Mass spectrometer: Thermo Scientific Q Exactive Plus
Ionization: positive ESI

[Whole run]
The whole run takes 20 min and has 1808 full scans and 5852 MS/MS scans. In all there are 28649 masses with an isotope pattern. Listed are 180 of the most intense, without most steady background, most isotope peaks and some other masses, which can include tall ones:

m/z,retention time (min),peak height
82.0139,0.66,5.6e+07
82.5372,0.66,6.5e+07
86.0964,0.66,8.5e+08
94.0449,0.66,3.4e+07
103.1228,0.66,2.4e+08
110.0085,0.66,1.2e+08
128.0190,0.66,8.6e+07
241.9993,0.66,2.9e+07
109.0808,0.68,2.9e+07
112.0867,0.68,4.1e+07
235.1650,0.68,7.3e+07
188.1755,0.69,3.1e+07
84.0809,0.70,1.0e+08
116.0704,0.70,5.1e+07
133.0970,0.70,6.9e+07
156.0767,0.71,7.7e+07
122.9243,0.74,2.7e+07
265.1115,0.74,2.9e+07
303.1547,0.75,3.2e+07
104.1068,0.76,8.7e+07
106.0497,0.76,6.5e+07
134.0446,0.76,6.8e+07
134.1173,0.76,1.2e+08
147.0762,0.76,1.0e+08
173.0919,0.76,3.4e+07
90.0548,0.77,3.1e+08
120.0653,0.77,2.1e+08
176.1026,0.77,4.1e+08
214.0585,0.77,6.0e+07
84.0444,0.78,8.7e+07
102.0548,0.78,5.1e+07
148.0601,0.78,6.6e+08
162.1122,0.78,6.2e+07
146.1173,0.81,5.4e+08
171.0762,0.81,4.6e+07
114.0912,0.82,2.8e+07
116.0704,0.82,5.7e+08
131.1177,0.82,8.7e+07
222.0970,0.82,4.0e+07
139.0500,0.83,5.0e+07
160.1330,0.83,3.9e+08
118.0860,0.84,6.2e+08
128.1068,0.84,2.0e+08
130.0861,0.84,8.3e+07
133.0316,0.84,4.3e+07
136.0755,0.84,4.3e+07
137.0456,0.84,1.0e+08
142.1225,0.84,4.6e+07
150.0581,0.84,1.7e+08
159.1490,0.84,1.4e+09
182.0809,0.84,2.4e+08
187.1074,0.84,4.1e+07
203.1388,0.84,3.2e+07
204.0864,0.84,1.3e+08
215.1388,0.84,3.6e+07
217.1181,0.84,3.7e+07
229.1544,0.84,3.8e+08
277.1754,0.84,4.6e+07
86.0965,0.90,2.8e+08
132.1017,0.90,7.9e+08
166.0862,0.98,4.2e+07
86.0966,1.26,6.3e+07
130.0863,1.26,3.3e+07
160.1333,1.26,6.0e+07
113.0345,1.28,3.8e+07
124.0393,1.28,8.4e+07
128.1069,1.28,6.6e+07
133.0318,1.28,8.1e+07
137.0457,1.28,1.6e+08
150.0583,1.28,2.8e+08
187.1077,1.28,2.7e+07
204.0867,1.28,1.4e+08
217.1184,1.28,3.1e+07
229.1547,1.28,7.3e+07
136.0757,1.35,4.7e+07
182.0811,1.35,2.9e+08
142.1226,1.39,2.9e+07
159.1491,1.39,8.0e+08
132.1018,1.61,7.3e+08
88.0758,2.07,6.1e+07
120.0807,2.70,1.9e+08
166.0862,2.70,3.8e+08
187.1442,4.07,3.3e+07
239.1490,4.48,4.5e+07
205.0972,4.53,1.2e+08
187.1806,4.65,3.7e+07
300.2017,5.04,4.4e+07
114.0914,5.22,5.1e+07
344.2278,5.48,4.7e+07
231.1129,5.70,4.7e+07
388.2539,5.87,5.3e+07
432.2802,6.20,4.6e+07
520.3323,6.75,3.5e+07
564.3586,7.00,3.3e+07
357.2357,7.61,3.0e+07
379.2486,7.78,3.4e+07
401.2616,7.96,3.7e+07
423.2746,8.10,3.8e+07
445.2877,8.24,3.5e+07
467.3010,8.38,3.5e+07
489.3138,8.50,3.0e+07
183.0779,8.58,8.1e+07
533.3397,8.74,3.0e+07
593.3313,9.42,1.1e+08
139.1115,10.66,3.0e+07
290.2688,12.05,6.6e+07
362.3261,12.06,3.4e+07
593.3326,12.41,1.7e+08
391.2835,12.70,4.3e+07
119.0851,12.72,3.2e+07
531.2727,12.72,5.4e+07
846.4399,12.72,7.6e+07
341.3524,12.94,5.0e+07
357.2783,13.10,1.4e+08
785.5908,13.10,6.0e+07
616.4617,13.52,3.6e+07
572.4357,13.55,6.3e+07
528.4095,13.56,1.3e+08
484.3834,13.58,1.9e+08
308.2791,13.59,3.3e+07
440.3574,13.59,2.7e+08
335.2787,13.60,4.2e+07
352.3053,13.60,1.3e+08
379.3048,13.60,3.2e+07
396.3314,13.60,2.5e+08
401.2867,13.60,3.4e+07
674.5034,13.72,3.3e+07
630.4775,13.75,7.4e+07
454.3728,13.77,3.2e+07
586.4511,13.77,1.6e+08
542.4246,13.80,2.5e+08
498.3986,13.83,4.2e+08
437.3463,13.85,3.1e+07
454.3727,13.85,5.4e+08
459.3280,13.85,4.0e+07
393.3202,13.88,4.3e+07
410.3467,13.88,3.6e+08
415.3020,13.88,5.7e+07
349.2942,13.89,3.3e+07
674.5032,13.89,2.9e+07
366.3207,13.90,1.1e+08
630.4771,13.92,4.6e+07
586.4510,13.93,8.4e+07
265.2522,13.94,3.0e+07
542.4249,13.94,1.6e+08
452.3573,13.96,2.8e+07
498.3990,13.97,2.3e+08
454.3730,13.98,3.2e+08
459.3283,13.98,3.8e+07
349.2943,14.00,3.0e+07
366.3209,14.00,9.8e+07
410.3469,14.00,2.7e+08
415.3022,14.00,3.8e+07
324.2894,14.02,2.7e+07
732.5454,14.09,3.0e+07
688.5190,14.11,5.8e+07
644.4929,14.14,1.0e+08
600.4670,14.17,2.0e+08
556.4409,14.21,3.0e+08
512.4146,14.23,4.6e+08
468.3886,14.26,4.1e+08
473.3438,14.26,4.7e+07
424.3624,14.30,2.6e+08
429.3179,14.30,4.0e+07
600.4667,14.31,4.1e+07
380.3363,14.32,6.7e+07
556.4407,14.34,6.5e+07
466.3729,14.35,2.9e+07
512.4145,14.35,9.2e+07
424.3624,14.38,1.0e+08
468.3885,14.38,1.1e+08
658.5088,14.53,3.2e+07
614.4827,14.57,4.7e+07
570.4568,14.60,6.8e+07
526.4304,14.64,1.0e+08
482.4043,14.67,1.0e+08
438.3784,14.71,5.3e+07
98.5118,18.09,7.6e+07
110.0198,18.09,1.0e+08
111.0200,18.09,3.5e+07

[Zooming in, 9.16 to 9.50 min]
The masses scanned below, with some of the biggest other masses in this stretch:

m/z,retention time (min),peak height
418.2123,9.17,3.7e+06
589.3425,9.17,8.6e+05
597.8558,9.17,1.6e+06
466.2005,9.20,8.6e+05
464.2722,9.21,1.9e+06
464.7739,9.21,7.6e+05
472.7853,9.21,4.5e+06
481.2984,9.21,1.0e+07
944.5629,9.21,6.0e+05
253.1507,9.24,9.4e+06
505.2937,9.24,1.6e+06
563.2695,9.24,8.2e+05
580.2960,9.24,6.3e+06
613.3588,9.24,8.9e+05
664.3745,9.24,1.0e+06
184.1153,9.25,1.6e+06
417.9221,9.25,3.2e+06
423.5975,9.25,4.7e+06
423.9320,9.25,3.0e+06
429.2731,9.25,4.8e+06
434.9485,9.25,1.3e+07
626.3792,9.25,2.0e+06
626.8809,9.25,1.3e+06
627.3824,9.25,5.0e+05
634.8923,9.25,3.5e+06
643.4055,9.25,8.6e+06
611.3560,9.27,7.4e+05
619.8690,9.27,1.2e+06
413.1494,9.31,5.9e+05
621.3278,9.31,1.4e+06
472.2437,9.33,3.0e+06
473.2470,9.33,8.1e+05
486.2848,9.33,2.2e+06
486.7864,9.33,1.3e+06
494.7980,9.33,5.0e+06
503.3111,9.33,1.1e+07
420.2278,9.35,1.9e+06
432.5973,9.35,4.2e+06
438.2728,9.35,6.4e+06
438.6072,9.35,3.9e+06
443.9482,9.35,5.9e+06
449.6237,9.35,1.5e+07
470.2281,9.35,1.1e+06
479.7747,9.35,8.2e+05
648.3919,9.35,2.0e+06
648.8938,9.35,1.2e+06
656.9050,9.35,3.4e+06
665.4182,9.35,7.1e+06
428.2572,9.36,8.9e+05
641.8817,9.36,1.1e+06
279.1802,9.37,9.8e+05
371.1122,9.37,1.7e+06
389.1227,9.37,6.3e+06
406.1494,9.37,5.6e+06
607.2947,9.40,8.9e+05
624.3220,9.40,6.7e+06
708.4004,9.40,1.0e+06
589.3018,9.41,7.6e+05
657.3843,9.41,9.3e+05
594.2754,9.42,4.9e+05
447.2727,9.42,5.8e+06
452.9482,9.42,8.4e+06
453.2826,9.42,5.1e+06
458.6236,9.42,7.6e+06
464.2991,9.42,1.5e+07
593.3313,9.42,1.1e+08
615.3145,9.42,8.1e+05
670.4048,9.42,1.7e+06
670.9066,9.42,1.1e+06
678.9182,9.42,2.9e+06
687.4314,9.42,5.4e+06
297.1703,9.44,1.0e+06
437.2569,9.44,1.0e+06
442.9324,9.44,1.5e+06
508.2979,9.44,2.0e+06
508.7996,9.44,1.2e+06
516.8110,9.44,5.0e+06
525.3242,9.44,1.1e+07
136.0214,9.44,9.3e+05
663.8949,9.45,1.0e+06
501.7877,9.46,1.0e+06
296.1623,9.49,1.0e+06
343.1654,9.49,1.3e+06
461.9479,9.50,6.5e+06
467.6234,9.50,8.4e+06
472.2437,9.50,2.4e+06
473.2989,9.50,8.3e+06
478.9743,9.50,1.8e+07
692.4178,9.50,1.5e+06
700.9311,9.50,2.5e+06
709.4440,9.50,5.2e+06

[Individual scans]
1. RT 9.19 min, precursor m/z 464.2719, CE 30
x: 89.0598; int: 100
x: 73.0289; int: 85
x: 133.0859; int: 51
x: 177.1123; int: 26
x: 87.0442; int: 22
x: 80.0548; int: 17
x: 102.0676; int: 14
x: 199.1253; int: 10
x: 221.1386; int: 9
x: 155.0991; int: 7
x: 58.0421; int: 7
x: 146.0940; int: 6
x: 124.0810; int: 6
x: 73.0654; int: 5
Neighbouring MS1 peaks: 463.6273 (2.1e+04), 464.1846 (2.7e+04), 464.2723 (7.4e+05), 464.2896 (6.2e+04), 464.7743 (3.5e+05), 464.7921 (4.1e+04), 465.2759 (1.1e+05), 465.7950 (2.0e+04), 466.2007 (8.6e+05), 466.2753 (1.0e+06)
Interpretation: Low-mass fragments fit 133.0859 C6H13O3+, 89.0598 C4H9O2+, 87.0442 C4H7O2+, 73.0289 C3H5O2+. Commonly read as 133.0859 (polyethylene glycol unit), 89.0598 (polyethylene glycol unit), though other structures fit. No formula scored well. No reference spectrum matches.

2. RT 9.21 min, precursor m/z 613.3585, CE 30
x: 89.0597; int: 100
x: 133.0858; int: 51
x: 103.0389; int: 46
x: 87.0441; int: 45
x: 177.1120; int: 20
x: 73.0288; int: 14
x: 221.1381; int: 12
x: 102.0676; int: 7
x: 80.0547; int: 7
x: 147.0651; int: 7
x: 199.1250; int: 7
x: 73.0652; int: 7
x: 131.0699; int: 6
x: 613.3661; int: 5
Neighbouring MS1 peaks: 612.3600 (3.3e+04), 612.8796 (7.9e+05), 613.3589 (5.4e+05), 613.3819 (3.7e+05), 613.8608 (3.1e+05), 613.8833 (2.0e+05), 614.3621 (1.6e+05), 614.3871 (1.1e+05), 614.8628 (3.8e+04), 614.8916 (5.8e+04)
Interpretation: Ranked ion formulas (unconfirmed): C32H53O11+, score 0.77. Under C32H53O11+: fragments: 221.1381 C10H21O5+, 177.1120 C8H17O4+, 147.0651 C6H11O4+, 133.0858 C6H13O3+, 131.0699 C6H11O3+, 103.0389 C4H7O3+, 89.0597 C4H9O2+, 87.0441 C4H7O2+, 73.0652 C4H9O+, 73.0288 C3H5O2+. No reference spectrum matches. The spectrum may be mixed.

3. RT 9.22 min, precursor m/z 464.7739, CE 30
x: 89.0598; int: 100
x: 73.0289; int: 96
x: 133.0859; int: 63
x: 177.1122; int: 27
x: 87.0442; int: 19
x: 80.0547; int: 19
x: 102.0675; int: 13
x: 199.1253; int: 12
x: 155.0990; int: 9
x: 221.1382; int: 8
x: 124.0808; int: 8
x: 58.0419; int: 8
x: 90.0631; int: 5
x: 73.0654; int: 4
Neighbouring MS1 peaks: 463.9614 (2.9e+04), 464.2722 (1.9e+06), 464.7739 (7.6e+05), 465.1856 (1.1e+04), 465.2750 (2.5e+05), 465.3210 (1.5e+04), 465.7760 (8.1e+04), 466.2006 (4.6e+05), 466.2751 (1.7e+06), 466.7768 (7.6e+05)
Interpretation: Low-mass fragments fit 133.0859 C6H13O3+, 89.0598 C4H9O2+, 87.0442 C4H7O2+, 73.0289 C3H5O2+. Commonly read as 133.0859 (polyethylene glycol unit), 89.0598 (polyethylene glycol unit), though other structures fit. No formula scored well. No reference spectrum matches. The spectrum may be mixed.

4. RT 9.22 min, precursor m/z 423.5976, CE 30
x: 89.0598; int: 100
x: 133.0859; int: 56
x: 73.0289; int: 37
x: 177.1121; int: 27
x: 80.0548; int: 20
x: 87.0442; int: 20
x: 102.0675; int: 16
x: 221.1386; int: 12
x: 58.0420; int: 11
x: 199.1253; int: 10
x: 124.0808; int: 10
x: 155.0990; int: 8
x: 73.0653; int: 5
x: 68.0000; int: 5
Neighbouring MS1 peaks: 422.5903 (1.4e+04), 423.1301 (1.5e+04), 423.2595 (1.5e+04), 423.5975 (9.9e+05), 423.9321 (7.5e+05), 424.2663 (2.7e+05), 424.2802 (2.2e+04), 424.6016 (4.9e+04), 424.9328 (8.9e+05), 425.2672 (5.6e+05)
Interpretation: Likely multiply charged ion. Another ion of the same compound would help confirm this. Estimated probability 0.90. The spectrum may be mixed.

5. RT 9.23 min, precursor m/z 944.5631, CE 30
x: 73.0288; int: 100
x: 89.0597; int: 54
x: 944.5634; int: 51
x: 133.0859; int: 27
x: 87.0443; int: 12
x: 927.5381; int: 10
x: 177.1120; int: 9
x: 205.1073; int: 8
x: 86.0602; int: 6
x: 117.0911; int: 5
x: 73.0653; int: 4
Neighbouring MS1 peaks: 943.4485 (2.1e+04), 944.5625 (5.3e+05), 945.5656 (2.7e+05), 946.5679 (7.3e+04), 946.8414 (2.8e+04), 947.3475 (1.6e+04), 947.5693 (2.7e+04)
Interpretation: Best ion formula, uncertain: C41H86NO22+. Estimated probability 0.61.
Peak assignments:
- 73.0288 = C3H5O2+
- 73.0653 = C4H9O+
- 87.0443 = C4H7O2+
- 89.0597 = C4H9O2+
- 117.0911 = C6H13O2+
- 133.0859 = C6H13O3+
- 177.1120 = C8H17O4+
- 205.1073 = C9H17O5+
- 927.5381 = C41H83O22+ (loss of NH3)
- 944.5634 = C41H86NO22+ (precursor)
Structure candidates for C41H82O22 [M+NH4]+, most likely first:
- O=C(O)CCOCCOCCOCCOCCOCCOCCOCCOCCOCCOCCOCCOCCOCCOCCOCCOCCOCCOCCOCCO: 0.15
- O=COCCOCCOCCOCCOCCOCCOCCOCCOCCOCCOCCOCCOCCOCCOCCOCCOCCOCCOCCOCCO (in silico): 0.09
- COC(=O)COCCOCCOCCOCCOCCOCCOCCOCCOCCOCCOCCOCCOCCOCCOCCOCCOCCOCCOCCO: 0.08
- not listed: 0.68

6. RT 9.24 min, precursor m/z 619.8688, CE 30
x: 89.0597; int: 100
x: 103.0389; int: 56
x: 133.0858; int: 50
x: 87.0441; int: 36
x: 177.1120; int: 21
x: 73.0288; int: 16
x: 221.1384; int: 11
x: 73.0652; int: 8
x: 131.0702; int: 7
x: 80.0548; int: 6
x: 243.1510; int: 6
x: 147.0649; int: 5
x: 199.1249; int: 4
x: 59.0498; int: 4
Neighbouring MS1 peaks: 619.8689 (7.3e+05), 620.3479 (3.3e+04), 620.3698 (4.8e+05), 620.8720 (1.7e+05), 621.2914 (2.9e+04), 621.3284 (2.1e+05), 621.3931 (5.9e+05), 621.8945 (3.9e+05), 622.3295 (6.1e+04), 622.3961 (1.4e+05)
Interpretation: Low-mass fragments fit 133.0858 C6H13O3+, 131.0702 C6H11O3+, 103.0389 C4H7O3+, 89.0597 C4H9O2+, 87.0441 C4H7O2+, 73.0652 C4H9O+, 73.0288 C3H5O2+. Commonly read as 133.0858 (polyethylene glycol unit), 89.0597 (polyethylene glycol unit), though other structures fit. No formula scored well. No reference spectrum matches.

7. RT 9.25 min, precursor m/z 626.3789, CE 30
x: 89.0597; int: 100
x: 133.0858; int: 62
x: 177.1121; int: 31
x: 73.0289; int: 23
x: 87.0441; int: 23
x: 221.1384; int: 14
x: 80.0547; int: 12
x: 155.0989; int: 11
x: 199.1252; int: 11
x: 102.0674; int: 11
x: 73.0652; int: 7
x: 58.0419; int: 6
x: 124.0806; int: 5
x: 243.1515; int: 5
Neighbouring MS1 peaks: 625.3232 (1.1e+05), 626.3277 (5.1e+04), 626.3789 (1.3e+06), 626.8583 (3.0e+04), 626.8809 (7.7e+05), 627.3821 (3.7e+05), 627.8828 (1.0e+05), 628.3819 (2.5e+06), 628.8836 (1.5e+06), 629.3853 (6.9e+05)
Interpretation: Low-mass fragments fit 133.0858 C6H13O3+, 89.0597 C4H9O2+, 87.0441 C4H7O2+, 73.0652 C4H9O+, 73.0289 C3H5O2+. Commonly read as 133.0858 (polyethylene glycol unit), 89.0597 (polyethylene glycol unit), though other structures fit. Ranked ion formulas (unconfirmed): C33H57NO8P+, score 0.16. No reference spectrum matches.

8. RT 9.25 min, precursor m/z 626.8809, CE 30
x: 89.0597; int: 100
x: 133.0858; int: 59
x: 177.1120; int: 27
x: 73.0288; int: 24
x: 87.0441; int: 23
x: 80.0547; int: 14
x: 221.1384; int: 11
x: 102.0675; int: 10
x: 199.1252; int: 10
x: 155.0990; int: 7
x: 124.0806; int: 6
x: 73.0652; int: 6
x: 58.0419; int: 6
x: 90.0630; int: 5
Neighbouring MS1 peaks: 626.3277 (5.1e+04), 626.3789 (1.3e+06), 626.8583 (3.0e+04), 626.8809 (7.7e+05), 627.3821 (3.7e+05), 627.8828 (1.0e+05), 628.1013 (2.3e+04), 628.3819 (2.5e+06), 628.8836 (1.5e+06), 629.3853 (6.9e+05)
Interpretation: Low-mass fragments fit 133.0858 C6H13O3+, 89.0597 C4H9O2+, 87.0441 C4H7O2+, 73.0652 C4H9O+, 73.0288 C3H5O2+. Commonly read as 133.0858 (polyethylene glycol unit), 89.0597 (polyethylene glycol unit), though other structures fit. No formula scored well. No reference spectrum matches. The spectrum may be mixed.

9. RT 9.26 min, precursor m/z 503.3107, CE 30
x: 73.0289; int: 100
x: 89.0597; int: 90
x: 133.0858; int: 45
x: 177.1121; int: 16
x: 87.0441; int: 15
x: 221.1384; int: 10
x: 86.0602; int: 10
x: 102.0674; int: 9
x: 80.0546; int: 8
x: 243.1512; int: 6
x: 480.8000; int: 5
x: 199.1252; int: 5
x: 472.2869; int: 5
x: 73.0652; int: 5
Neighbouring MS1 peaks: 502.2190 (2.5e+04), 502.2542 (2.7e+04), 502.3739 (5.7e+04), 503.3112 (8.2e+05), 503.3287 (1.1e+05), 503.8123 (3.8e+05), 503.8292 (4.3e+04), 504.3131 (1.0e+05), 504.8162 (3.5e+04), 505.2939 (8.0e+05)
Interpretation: Likely multiply charged ion. Another ion of the same compound would help confirm this. Estimated probability 0.90.

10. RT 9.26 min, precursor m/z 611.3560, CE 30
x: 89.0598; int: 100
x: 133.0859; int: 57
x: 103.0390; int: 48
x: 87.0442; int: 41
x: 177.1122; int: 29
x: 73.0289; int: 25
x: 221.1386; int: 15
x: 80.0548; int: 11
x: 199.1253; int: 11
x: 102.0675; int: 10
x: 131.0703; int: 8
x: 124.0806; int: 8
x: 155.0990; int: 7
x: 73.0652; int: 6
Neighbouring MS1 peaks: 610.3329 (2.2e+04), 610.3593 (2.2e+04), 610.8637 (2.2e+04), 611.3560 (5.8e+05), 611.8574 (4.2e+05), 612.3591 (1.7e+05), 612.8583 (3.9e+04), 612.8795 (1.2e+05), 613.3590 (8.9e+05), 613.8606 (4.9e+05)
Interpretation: Ranked ion formulas (unconfirmed): C29H56O11P+, score 0.51; C30H56ClO10+, score 0.14; C36H51O8+, score 0.12. The first would be C29H55O11P as [M+H]+. Under C29H56O11P+: assigned ions: 221.1386 C10H21O5+, 177.1122 C8H17O4+, 133.0859 C6H13O3+, 131.0703 C6H11O3+, 103.0390 C4H7O3+, 89.0598 C4H9O2+, 87.0442 C4H7O2+, 73.0652 C4H9O+, 73.0289 C3H5O2+. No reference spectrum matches.

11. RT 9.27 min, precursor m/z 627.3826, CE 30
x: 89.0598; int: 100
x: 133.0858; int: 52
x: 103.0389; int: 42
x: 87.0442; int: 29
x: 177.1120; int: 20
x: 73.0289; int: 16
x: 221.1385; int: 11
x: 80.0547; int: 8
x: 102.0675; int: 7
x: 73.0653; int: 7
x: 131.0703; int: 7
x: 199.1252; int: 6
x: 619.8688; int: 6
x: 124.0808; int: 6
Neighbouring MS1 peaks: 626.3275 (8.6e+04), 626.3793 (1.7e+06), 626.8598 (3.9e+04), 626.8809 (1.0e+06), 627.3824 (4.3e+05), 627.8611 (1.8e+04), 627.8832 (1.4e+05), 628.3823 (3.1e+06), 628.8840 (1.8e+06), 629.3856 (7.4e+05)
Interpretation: Low-mass fragments fit 133.0858 C6H13O3+, 131.0703 C6H11O3+, 103.0389 C4H7O3+, 89.0598 C4H9O2+, 87.0442 C4H7O2+, 73.0653 C4H9O+, 73.0289 C3H5O2+. Commonly read as 133.0858 (polyethylene glycol unit), 89.0598 (polyethylene glycol unit), though other structures fit. No formula scored well. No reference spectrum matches. The spectrum may be mixed.

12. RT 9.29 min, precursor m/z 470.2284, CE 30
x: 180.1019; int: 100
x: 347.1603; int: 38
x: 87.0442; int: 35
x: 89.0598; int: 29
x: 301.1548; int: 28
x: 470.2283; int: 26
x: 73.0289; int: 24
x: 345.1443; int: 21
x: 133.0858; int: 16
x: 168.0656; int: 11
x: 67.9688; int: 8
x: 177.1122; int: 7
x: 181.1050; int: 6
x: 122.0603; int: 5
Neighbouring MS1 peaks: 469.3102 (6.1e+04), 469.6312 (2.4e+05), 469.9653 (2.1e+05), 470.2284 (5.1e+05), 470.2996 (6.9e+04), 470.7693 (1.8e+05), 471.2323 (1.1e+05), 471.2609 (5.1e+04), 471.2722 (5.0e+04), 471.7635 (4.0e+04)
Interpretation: Ranked ion formulas (unconfirmed): C25H32N3O6+, score 0.59. The first would be C25H31N3O6 as [M+H]+. Under C25H32N3O6+: fragment formulas: 347.1603 C18H23N2O5+, 345.1443 C18H21N2O5+, 301.1548 C17H21N2O3+, 180.1019 C10H14NO2+, 168.0656 C8H10NO3+, 122.0603 C7H8NO+, 87.0442 C4H7O2+, 73.0289 C3H5O2+. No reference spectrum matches. The spectrum may be mixed.

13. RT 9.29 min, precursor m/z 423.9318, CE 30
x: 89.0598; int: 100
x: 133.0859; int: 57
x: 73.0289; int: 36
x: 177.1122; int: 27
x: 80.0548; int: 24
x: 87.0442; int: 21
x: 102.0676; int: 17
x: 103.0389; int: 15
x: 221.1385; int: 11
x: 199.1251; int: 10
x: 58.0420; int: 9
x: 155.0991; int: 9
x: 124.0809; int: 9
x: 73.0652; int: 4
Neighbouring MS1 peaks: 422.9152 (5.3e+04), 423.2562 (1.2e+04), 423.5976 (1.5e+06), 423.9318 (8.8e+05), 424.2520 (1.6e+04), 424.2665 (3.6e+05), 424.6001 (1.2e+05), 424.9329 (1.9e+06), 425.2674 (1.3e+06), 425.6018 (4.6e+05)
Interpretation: Low-mass fragments fit 133.0859 C6H13O3+, 103.0389 C4H7O3+, 89.0598 C4H9O2+, 87.0442 C4H7O2+, 73.0289 C3H5O2+. Commonly read as 133.0859 (polyethylene glycol unit), 89.0598 (polyethylene glycol unit), though other structures fit. No formula scored well. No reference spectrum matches. The spectrum may be mixed.

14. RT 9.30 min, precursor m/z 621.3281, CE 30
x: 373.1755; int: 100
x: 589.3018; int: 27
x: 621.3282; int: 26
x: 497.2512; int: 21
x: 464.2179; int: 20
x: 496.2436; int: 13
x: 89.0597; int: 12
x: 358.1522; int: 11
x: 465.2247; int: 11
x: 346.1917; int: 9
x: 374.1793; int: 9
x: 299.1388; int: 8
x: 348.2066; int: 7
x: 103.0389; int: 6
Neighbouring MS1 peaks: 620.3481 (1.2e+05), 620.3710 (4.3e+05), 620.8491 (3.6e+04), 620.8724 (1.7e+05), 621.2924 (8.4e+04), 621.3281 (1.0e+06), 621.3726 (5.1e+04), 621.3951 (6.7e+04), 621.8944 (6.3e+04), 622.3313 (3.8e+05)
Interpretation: Best ion formula, uncertain: C34H45N4O7+. Estimated probability 0.74.
Peak assignments:
- 103.0389 = C4H7O3+
- 299.1388 = C17H19N2O3+
- 346.1917 = C22H24N3O+
- 348.2066 = C22H26N3O+
- 358.1522 = C19H22N2O5+•
- 373.1755 = C20H25N2O5+
- 464.2179 = C26H30N3O5+ (loss of C8H15NO2)
- 465.2247 = C26H31N3O5+•
- 496.2436 = C27H34N3O6+ (loss of C7H11NO)
- 497.2512 = C27H35N3O6+•
- 589.3018 = C33H41N4O6+ (loss of CH4O)
- 621.3282 = C34H45N4O7+ (precursor)

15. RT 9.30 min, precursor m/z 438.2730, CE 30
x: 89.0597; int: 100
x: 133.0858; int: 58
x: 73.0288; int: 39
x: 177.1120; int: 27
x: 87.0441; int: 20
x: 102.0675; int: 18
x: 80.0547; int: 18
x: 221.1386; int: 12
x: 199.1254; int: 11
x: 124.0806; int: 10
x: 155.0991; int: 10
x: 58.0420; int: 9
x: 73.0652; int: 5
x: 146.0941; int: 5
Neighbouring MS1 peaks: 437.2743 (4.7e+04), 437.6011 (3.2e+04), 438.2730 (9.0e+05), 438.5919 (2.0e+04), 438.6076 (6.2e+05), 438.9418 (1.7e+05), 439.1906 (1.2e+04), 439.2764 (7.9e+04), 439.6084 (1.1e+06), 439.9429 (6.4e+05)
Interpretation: Likely multiply charged ion. Another ion of the same compound would help confirm this. Estimated probability 0.90.

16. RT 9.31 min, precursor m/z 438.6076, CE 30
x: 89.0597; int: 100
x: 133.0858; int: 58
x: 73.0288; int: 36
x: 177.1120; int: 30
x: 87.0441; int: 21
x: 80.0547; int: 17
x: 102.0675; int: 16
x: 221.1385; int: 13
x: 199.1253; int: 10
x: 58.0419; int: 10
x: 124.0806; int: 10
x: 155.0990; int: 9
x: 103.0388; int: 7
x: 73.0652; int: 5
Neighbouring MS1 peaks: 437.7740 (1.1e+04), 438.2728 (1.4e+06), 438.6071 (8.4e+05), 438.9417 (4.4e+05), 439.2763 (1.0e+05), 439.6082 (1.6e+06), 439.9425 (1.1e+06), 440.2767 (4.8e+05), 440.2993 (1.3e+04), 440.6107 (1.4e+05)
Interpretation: Low-mass fragments fit 133.0858 C6H13O3+, 103.0388 C4H7O3+, 89.0597 C4H9O2+, 87.0441 C4H7O2+, 73.0652 C4H9O+, 73.0288 C3H5O2+. Commonly read as 133.0858 (polyethylene glycol unit), 89.0597 (polyethylene glycol unit), though other structures fit. No formula scored well. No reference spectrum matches. The spectrum may be mixed.

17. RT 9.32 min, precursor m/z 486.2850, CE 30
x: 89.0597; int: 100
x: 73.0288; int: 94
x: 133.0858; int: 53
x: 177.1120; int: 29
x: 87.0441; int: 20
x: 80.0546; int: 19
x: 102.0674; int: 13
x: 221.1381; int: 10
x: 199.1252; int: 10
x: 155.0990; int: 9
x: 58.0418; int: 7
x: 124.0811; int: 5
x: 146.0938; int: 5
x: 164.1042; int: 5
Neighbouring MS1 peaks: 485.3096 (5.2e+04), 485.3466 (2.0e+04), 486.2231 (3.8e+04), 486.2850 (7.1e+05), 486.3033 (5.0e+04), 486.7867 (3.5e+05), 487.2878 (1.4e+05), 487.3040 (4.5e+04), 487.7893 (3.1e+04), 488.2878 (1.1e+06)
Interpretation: Ranked ion formulas (unconfirmed): C28H40NO6+, score 0.58. Under C28H40NO6+: fragment formulas: 87.0441 C4H7O2+, 73.0288 C3H5O2+. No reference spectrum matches.

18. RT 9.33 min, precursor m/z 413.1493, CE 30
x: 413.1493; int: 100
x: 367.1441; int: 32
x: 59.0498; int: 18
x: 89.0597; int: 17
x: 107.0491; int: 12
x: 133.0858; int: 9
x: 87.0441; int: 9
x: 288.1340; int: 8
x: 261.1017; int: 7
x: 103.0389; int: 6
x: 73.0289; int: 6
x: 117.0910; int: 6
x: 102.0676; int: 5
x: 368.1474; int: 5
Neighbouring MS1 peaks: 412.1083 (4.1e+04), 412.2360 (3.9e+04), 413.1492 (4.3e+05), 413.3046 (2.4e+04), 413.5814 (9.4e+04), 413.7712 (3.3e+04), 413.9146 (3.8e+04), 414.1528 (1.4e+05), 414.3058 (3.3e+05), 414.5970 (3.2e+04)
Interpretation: Precursor loses CH2O2 to 367.1441. Low-mass fragments fit 133.0858 C6H13O3+, 117.0910 C6H13O2+, 107.0491 C7H7O+, 103.0389 C4H7O3+, 89.0597 C4H9O2+, 87.0441 C4H7O2+, 73.0289 C3H5O2+, 59.0498 C3H7O+. Commonly read as 133.0858 (polyethylene glycol unit), 89.0597 (polyethylene glycol unit), though other structures fit. Ranked ion formulas (unconfirmed): C17H25N4O6S+, score 0.09. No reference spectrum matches.

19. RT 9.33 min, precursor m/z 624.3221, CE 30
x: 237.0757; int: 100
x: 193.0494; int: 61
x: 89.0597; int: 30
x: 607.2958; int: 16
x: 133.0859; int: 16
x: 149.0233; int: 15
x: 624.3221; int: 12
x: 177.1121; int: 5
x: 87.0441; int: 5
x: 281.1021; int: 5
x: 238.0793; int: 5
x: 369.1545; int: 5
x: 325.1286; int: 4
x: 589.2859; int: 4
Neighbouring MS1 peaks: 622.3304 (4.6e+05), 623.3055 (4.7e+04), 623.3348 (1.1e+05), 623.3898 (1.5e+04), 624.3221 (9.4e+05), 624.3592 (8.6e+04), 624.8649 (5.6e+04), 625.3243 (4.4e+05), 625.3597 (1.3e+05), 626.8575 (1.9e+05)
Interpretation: [M+NH4]+ of C28H46O14; a weak lead is O=C(OCCOCCOCCOCCOCCO)c1ccc(C(=O)OCCOCCOCCOCCOCCO)cc1 or something close to it. Estimated probability 0.51. Likely class: Benzene and substituted derivatives.
Peak assignments:
- 87.0441 = C4H7O2+
- 89.0597 = C4H9O2+
- 133.0859 = C6H13O3+
- 149.0233 = C8H5O3+
- 177.1121 = C8H17O4+
- 193.0494 = C10H9O4+
- 237.0757 = C12H13O5+
- 281.1021 = C14H17O6+
- 325.1286 = C16H21O7+
- 589.2859 = C28H45O13+ (loss of H2O + NH3)
- 607.2958 = C28H47O14+ (loss of NH3)
- 624.3221 = C28H50NO14+ (precursor)
Structure candidates for C28H46O14 [M+NH4]+, most likely first:
- O=C(OCCOCCOCCOCCOCCO)c1ccc(C(=O)OCCOCCOCCOCCOCCO)cc1: 0.33
- O=C(OCCOCCOCCOCCOCCO)c1ccccc1C(=O)OCCOCCOCCOCCOCCO (in silico): 0.04
- not listed: 0.63

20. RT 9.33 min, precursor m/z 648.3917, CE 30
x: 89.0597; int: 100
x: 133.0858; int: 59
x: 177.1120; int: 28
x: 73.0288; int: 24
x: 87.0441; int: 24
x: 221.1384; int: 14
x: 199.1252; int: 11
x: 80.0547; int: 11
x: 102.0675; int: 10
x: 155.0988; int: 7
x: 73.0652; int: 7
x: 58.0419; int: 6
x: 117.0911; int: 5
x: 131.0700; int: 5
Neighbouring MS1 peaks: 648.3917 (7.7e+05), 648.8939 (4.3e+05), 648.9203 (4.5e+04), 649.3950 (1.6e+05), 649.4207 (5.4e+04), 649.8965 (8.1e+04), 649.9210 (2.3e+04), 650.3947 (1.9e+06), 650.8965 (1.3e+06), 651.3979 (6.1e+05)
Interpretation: Best ion formula, uncertain: C32H58NO12+. The call may need more than this one scan. Estimated probability 0.51.
Peak assignments:
- 73.0288 = C3H5O2+
- 73.0652 = C4H9O+
- 87.0441 = C4H7O2+
- 89.0597 = C4H9O2+
- 117.0911 = C6H13O2+
- 131.0700 = C6H11O3+
- 133.0858 = C6H13O3+
- 177.1120 = C8H17O4+
- 221.1384 = C10H21O5+

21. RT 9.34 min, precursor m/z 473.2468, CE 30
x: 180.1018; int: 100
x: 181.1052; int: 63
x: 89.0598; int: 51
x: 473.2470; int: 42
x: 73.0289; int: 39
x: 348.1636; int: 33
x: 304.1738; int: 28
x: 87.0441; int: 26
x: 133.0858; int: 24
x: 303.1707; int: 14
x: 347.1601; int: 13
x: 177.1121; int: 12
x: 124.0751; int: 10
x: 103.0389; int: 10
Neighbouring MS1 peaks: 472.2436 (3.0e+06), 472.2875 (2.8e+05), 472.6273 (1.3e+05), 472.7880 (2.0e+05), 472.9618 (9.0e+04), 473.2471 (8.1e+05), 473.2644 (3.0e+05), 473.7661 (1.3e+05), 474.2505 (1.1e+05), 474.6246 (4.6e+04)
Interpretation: Low-mass fragments fit 133.0858 C6H13O3+, 103.0389 C4H7O3+, 89.0598 C4H9O2+, 87.0441 C4H7O2+, 73.0289 C3H5O2+. Commonly read as 133.0858 (polyethylene glycol unit), 89.0598 (polyethylene glycol unit), though other structures fit. No formula scored well. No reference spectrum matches. The spectrum may be mixed.

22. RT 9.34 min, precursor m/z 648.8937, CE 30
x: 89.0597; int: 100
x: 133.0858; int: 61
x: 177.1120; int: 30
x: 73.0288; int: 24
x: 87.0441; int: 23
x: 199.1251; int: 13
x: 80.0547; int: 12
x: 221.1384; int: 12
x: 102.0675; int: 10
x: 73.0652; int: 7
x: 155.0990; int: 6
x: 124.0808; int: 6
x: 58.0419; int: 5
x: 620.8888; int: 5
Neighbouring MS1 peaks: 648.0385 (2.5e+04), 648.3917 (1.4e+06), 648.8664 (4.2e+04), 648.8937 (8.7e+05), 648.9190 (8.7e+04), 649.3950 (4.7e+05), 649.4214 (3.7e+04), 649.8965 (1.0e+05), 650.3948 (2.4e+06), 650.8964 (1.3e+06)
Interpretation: Low-mass fragments fit 133.0858 C6H13O3+, 89.0597 C4H9O2+, 87.0441 C4H7O2+, 73.0652 C4H9O+, 73.0288 C3H5O2+. Commonly read as 133.0858 (polyethylene glycol unit), 89.0597 (polyethylene glycol unit), though other structures fit. No formula scored well. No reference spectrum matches. The spectrum may be mixed.

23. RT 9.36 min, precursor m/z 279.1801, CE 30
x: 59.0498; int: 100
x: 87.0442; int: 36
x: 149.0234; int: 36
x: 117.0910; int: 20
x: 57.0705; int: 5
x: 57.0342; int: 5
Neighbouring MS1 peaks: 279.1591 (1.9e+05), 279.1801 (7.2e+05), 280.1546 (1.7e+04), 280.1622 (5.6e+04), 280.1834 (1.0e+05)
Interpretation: Likely formula C13H26O6 ([M+H]+, ion C13H27O6+). Estimated probability 0.82.
Peak assignments:
- 57.0342 = C3H5O+
- 57.0705 = C4H9+
- 59.0498 = C3H7O+
- 87.0442 = C4H7O2+ (loss of C9H20O4)
- 117.0910 = C6H13O2+ (loss of C7H14O4)
Structure candidates for C13H26O6 [M+H]+, most likely first:
- CC(O)COC(C)COC(C)COC(C)COC=O (in silico): 0.11
- CC(COC(C)COC(C)COC(C)CO)OC=O (in silico): 0.03
- not listed: 0.86

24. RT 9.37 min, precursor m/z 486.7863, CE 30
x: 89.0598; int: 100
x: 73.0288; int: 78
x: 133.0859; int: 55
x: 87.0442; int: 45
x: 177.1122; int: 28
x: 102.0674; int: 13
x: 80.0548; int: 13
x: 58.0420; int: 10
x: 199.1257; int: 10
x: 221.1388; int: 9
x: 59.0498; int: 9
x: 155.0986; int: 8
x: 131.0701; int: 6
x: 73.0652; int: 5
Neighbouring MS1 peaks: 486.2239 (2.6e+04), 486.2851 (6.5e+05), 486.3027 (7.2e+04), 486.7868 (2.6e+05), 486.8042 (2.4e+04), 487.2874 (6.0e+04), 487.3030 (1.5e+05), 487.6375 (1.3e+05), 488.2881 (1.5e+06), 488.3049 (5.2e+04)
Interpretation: Low-mass fragments fit 133.0859 C6H13O3+, 131.0701 C6H11O3+, 89.0598 C4H9O2+, 87.0442 C4H7O2+, 73.0652 C4H9O+, 73.0288 C3H5O2+, 59.0498 C3H7O+. Commonly read as 133.0859 (polyethylene glycol unit), 89.0598 (polyethylene glycol unit), though other structures fit. No formula scored well. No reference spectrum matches. The spectrum may be mixed.

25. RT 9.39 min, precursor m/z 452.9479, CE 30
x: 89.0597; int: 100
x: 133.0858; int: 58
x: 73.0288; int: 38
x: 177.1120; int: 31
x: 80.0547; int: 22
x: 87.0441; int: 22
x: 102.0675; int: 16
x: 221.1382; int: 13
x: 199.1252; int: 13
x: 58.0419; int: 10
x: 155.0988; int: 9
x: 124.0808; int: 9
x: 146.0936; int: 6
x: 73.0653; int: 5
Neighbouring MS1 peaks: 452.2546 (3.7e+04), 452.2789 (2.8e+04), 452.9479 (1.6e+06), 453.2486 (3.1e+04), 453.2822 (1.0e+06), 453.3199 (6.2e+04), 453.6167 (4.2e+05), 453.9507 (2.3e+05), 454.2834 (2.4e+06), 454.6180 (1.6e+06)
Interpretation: Likely multiply charged ion. Another ion of the same compound would help confirm this. Estimated probability 0.90. The spectrum may be mixed.

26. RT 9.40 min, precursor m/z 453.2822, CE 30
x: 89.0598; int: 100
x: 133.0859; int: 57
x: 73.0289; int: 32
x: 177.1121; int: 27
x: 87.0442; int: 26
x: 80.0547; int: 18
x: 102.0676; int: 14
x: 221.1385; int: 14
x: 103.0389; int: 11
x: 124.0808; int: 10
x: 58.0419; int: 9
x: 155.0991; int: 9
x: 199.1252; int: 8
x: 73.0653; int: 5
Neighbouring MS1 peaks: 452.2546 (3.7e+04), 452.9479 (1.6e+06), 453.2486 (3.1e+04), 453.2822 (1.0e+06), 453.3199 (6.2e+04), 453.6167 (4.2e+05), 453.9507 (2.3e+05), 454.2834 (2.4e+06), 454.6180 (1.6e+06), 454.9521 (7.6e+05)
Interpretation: Low-mass fragments fit 133.0859 C6H13O3+, 103.0389 C4H7O3+, 89.0598 C4H9O2+, 87.0442 C4H7O2+, 73.0653 C4H9O+, 73.0289 C3H5O2+. Commonly read as 133.0859 (polyethylene glycol unit), 89.0598 (polyethylene glycol unit), though other structures fit. No formula scored well. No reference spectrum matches. The spectrum may be mixed.

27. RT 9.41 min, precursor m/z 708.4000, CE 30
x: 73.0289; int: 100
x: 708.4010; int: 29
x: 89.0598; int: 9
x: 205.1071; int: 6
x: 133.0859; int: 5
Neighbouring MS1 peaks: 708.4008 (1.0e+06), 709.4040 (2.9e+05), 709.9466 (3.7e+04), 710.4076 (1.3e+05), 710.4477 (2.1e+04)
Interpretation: Best ion formula, uncertain: C30H62NO17+. Estimated probability 0.66. Likely class: Carboxylic acids and derivatives.
Peak assignments:
- 73.0289 = C3H5O2+
- 89.0598 = C4H9O2+
- 133.0859 = C6H13O3+
- 205.1071 = C9H17O5+
- 708.4010 = C30H62NO17+ (precursor)
Structure candidates for C30H58O17 [M+NH4]+, most likely first:
- O=C(O)CCOCCOCCOCCOCCOCCOCCOCCOCCOCCOCCOCCOCCOCCC(=O)O: 0.28
- O=COCCOCCOCCOCCOCCOCCOCCOCCOCCOCCOCCOCCOCCOCCOC=O (in silico): 0.06
- COC(=O)COCCOCCOCCOCCOCCOCCOCCOCCOCCOCCOCCOCCOCC(=O)OC: 0.03
- not listed: 0.63

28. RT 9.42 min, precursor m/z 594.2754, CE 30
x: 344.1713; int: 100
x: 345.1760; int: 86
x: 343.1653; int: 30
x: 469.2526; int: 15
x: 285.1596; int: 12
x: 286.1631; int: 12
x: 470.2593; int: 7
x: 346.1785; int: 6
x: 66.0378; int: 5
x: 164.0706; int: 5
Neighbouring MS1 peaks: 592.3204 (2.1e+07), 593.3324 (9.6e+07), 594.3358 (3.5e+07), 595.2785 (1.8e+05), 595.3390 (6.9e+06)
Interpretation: Composition C26H44NO14+; not identified further. A better scan would help confirm this. Estimated probability 0.94. The spectrum may be mixed.
Peak assignments:
- 164.0706 = C9H10NO2+
- 344.1713 = C16H26NO7+
- 345.1760 = C13H29O10+
- 470.2593 = C20H40NO11+ (loss of C6H4O3)

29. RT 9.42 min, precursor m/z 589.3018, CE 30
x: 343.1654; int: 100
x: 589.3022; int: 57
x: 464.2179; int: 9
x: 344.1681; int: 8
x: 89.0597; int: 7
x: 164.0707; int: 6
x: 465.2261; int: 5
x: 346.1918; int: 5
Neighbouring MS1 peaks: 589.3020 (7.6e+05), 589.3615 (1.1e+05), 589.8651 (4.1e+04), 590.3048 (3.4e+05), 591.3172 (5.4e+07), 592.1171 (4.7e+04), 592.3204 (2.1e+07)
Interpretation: [M+H]+ of C33H40N4O6; best candidate, uncertain: C=CC1=C(C)C(CC2=NC(=Cc3[nH]c(CC4NC(=O)C(C)=C4CC)c(C)c3CCC(=O)O)C(CCC(=O)O)=C2C)NC1=O. Estimated probability 0.60. Likely class: Tetrapyrroles and derivatives.
Peak assignments:
- 164.0707 = C9H10NO2+
- 343.1654 = C19H23N2O4+
- 346.1918 = C22H24N3O+
- 464.2179 = C26H30N3O5+ (loss of C7H11NO)
- 465.2261 = C28H33O6+ (loss of C5H8N4)
- 589.3022 = C33H41N4O6+ (precursor)
Structure candidates for C33H40N4O6 [M+H]+, most likely first:
- C=CC1=C(C)C(CC2=NC(=Cc3[nH]c(CC4NC(=O)C(C)=C4CC)c(C)c3CCC(=O)O)C(CCC(=O)O)=C2C)NC1=O: 0.60
- not listed: 0.40

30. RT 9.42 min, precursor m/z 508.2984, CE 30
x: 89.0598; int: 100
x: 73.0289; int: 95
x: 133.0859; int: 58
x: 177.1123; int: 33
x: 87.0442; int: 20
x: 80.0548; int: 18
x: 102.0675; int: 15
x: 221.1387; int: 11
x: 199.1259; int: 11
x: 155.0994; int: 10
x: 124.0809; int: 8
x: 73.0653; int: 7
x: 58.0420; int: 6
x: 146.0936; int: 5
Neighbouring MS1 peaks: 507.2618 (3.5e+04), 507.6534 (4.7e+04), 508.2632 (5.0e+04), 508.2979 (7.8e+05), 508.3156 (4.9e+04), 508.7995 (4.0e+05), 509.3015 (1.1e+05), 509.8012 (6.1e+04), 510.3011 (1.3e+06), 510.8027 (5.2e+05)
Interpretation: Low-mass fragments fit 133.0859 C6H13O3+, 89.0598 C4H9O2+, 87.0442 C4H7O2+, 73.0653 C4H9O+, 73.0289 C3H5O2+. Commonly read as 133.0859 (polyethylene glycol unit), 89.0598 (polyethylene glycol unit), though other structures fit. No formula scored well. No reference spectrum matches.

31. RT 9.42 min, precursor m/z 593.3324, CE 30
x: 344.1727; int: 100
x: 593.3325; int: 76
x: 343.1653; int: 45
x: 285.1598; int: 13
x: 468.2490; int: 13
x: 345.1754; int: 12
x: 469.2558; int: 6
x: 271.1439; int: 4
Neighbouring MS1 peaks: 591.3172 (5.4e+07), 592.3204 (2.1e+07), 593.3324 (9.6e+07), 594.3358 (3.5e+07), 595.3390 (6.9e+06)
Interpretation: Likely formula C33H44N4O6 ([M+H]+, ion C33H45N4O6+). Estimated probability 0.74.
Peak assignments:
- 271.1439 = C16H19N2O2+
- 285.1598 = C17H21N2O2+
- 343.1653 = C19H23N2O4+
- 344.1727 = C19H24N2O4+•
- 468.2490 = C26H34N3O5+ (loss of C7H11NO)
- 593.3325 = C33H45N4O6+ (precursor)
Structure candidates for C33H44N4O6 [M+H]+, most likely first:
- CCC1=C(C)C(Cc2[nH]c(C=C3N=C(CC4NC(=O)C(C)C4CC)C(C)=C3CCC(=O)O)c(CCC(=O)O)c2C)NC1=O (in silico): 0.16
- not listed: 0.84

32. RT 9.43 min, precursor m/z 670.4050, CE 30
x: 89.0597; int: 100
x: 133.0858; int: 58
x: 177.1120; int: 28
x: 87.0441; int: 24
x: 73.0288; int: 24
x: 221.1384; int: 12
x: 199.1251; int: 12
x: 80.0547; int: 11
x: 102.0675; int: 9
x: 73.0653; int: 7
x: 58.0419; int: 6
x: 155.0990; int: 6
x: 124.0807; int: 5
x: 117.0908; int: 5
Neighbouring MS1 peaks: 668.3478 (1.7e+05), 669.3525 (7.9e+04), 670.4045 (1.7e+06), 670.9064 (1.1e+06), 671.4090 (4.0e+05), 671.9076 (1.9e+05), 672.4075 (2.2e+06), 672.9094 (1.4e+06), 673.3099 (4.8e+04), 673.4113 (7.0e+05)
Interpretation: Low-mass fragments fit 133.0858 C6H13O3+, 89.0597 C4H9O2+, 87.0441 C4H7O2+, 73.0653 C4H9O+, 73.0288 C3H5O2+. Commonly read as 133.0858 (polyethylene glycol unit), 89.0597 (polyethylene glycol unit), though other structures fit. Ranked ion formulas (unconfirmed): C35H61NO9P+, score 0.18. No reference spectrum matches.

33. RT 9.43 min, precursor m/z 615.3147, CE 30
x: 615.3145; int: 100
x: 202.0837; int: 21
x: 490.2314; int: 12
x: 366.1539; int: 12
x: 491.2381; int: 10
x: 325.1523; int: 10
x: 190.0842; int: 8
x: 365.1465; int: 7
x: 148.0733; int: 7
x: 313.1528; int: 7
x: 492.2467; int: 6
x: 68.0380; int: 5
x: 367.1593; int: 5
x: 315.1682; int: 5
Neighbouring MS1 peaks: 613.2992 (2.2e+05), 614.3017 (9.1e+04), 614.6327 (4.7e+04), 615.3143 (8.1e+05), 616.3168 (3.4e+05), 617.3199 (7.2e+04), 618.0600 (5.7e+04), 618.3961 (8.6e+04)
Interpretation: Comes out with scan 31, and the two masses fit one molecule, C33H44N4O6, as [M+H]+ there and [M+Na]+ here. [M+Na]+ of C33H44N4O6; best candidate, uncertain: Urobilinogen, CCC1=C(C)C(Cc2[nH]c(Cc3[nH]c(CC4NC(=O)C(C)=C4CC)c(C)c3CCC(=O)O)c(CCC(=O)O)c2C)NC1=O. Estimated probability 0.62.
Peak assignments:
- 148.0733 = C7H11NNaO+
- 190.0842 = C9H13NNaO2+
- 202.0837 = C10H13NNaO2+
- 313.1528 = C16H22N2NaO3+
- 315.1682 = C16H24N2NaO3+
- 325.1523 = C17H22N2NaO3+
- 490.2314 = C26H33N3NaO5+ (loss of C7H11NO)
- 491.2381 = C26H34N3NaO5+•
- 492.2467 = C26H35N3NaO5+ (loss of C7H9NO)
- 615.3145 = C33H44N4NaO6+ (precursor)
Structure candidates for C33H44N4O6 [M+Na]+, most likely first:
- Urobilinogen, CCC1=C(C)C(Cc2[nH]c(Cc3[nH]c(CC4NC(=O)C(C)=C4CC)c(C)c3CCC(=O)O)c(CCC(=O)O)c2C)NC1=O: 0.62
- CCC1=C(C)C(Cc2[nH]c(Cc3[nH]c(CC4NC(=O)C(CC)=C4C)c(C)c3CCC(=O)O)c(CCC(=O)O)c2C)NC1=O: 0.04
- not listed: 0.34

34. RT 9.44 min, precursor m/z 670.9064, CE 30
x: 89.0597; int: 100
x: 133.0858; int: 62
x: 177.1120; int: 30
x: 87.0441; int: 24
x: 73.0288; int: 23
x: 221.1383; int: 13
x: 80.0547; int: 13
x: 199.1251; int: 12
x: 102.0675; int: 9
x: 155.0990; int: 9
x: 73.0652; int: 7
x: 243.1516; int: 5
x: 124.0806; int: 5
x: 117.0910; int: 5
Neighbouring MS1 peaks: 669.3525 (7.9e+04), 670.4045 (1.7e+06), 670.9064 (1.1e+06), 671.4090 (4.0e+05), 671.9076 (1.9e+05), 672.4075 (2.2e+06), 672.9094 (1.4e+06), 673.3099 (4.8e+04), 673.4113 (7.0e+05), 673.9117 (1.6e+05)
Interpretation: Low-mass fragments fit 133.0858 C6H13O3+, 89.0597 C4H9O2+, 87.0441 C4H7O2+, 73.0652 C4H9O+, 73.0288 C3H5O2+. Commonly read as 133.0858 (polyethylene glycol unit), 89.0597 (polyethylene glycol unit), though other structures fit. No formula scored well. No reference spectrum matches. The spectrum may be mixed.

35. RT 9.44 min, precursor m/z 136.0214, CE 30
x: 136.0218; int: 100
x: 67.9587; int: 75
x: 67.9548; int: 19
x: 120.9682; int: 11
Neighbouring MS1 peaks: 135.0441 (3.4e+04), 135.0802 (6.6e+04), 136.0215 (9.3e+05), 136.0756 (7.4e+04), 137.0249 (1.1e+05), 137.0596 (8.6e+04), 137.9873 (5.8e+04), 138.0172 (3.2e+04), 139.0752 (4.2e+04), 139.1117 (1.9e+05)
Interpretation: Best ion formula, uncertain: C7H6NS+. Much of the strong signal is not assigned to this ion.

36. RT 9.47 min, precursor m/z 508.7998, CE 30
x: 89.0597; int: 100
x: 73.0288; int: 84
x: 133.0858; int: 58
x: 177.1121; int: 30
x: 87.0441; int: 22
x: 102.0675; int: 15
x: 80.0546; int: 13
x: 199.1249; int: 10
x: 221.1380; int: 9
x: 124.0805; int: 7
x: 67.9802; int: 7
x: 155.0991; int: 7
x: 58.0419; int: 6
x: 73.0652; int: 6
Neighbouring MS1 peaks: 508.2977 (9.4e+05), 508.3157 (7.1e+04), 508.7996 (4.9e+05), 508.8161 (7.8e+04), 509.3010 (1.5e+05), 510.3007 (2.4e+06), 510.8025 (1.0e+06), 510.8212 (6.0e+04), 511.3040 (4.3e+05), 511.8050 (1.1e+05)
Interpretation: Low-mass fragments fit 133.0858 C6H13O3+, 89.0597 C4H9O2+, 87.0441 C4H7O2+, 73.0652 C4H9O+, 73.0288 C3H5O2+. Commonly read as 133.0858 (polyethylene glycol unit), 89.0597 (polyethylene glycol unit), though other structures fit. No formula scored well. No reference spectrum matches. The spectrum may be mixed.

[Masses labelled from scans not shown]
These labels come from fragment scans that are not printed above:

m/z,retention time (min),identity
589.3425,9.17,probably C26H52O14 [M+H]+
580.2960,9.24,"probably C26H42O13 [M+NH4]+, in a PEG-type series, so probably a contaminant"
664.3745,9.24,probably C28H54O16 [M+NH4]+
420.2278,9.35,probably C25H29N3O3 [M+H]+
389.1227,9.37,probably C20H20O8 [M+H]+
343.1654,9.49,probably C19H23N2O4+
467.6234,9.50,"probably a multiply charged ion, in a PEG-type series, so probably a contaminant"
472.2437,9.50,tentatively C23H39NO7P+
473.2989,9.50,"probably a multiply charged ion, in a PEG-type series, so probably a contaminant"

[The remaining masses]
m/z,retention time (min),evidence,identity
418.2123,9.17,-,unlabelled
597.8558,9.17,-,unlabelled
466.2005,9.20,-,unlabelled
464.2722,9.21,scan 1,unlabelled
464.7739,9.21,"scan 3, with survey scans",probably an isotope peak of 464.2722
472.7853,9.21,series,"likely an ethoxylated polymer, one of a series with steps of C2H4O"
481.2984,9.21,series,"likely an ethoxylated polymer, one of a series with steps of C2H4O"
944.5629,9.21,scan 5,tentatively C41H86NO22+
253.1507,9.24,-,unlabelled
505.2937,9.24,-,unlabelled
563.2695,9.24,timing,"probably [M+H]+ of the molecule that gives 580.2960 (C26H42O13), in a PEG-type series, so probably a contaminant"
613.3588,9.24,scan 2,unlabelled
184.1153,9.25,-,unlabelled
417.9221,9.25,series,"likely an ethoxylated polymer, one of a series with steps of C2H4O"
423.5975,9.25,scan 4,"probably a multiply charged ion, in a PEG-type series, so probably a contaminant"
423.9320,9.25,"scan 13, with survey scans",probably an isotope peak of 423.5975
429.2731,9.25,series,"likely an ethoxylated polymer, one of a series with steps of C2H4O"
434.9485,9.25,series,"likely an ethoxylated polymer, one of a series with steps of C2H4O"
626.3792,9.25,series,"likely an ethoxylated polymer, one of a series with steps of C2H4O"
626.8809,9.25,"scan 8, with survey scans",probably an isotope peak of 626.3792
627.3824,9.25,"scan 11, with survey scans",probably an isotope peak of 626.3792
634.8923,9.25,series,"likely an ethoxylated polymer, one of a series with steps of C2H4O"
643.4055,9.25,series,"likely an ethoxylated polymer, one of a series with steps of C2H4O"
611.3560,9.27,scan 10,unlabelled
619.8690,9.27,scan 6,unlabelled
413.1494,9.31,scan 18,unlabelled
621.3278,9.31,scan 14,tentatively C34H45N4O7+
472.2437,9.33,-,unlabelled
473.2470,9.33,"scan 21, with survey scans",probably an isotope peak of 472.2437
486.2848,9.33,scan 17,unlabelled
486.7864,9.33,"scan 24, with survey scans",probably an isotope peak of 486.2848
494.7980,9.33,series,"likely an ethoxylated polymer, one of a series with steps of C2H4O"
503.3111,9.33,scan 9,"probably a multiply charged ion, in a PEG-type series, so probably a contaminant"
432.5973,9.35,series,"likely an ethoxylated polymer, one of a series with steps of C2H4O"
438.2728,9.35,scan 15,"probably a multiply charged ion, in a PEG-type series, so probably a contaminant"
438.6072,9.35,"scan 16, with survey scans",probably an isotope peak of 438.2728
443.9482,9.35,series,"likely an ethoxylated polymer, one of a series with steps of C2H4O"
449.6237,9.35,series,"likely an ethoxylated polymer, one of a series with steps of C2H4O"
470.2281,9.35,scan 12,unlabelled
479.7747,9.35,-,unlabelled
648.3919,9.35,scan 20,tentatively C32H58NO12+
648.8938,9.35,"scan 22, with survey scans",probably an isotope peak of 648.3919
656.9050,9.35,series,"likely an ethoxylated polymer, one of a series with steps of C2H4O"
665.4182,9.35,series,"likely an ethoxylated polymer, one of a series with steps of C2H4O"
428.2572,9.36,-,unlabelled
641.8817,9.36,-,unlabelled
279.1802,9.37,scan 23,probably C13H26O6 [M+H]+
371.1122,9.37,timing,probably [M+H-H2O]+ of the molecule that gives 389.1227 (C20H20O8)
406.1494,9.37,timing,probably [M+NH4]+ of the molecule that gives 389.1227 (C20H20O8)
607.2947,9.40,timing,"probably [M+H]+ of the molecule that gives 624.3220 (C28H46O14), usually a lab contaminant"
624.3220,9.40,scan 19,"tentatively O=C(OCCOCCOCCOCCOCCO)c1ccc(C(=O)OCCOCCOCCOCCOCCO)cc1 or an isomer, C28H46O14 [M+NH4]+, usually a lab contaminant"
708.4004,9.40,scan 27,tentatively C30H62NO17+
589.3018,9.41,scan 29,"tentatively C=CC1=C(C)C(CC2=NC(=Cc3[nH]c(CC4NC(=O)C(C)=C4CC)c(C)c3CCC(=O)O)C(CCC(=O)O)=C2C)NC1=O, C33H40N4O6 [M+H]+"
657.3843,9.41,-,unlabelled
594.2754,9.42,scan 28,probably C26H44NO14+ (the spectrum may be mixed)
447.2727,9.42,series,"likely an ethoxylated polymer, one of a series with steps of C2H4O"
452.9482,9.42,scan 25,"probably a multiply charged ion, in a PEG-type series, so probably a contaminant"
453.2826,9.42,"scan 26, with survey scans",probably an isotope peak of 452.9482
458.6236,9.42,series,"likely an ethoxylated polymer, one of a series with steps of C2H4O"
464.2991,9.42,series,"likely an ethoxylated polymer, one of a series with steps of C2H4O"
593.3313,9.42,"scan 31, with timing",probably [M+H]+ of the molecule that gives 615.3145 (tentatively Urobilinogen)
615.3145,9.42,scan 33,"tentatively Urobilinogen, C33H44N4O6 [M+Na]+"
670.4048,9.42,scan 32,unlabelled
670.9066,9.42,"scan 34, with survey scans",probably an isotope peak of 670.4048
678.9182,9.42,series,"likely an ethoxylated polymer, one of a series with steps of C2H4O"
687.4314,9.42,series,"likely an ethoxylated polymer, one of a series with steps of C2H4O"
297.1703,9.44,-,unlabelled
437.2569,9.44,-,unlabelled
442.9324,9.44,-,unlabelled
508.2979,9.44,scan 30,unlabelled
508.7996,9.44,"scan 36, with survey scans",probably an isotope peak of 508.2979
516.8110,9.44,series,"likely an ethoxylated polymer, one of a series with steps of C2H4O"
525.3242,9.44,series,"likely an ethoxylated polymer, one of a series with steps of C2H4O"
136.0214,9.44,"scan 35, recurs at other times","tentatively C7H6NS+ (the spectrum may be mixed) (perhaps background, or a peak's tail)"
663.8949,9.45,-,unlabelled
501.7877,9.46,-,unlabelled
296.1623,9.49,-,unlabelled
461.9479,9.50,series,"likely an ethoxylated polymer, one of a series with steps of C2H4O"
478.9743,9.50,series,"likely an ethoxylated polymer, one of a series with steps of C2H4O"
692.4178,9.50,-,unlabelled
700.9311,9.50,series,"likely an ethoxylated polymer, one of a series with steps of C2H4O"
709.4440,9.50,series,"likely an ethoxylated polymer, one of a series with steps of C2H4O"

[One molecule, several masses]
- At 9.24 min, 2 masses probably come from one molecule, C26H42O13, in a PEG-type series, so probably a contaminant: 580.2960 [M+NH4]+ and 563.2695 [M+H]+.
- At 9.37 min, 3 masses probably come from one molecule, C20H20O8: 389.1227 [M+H]+, 406.1494 [M+NH4]+ and 371.1122 [M+H-H2O]+.
- At 9.40 min, 2 masses probably come from one molecule, tentatively O=C(OCCOCCOCCOCCOCCO)c1ccc(C(=O)OCCOCCOCCOCCOCCO)cc1 or an isomer (C28H46O14), usually a lab contaminant: 624.3220 [M+NH4]+ and 607.2947 [M+H]+.
- At 9.42 min, 2 masses probably come from one molecule, tentatively Urobilinogen (C33H44N4O6): 615.3145 [M+Na]+ and 593.3313 [M+H]+.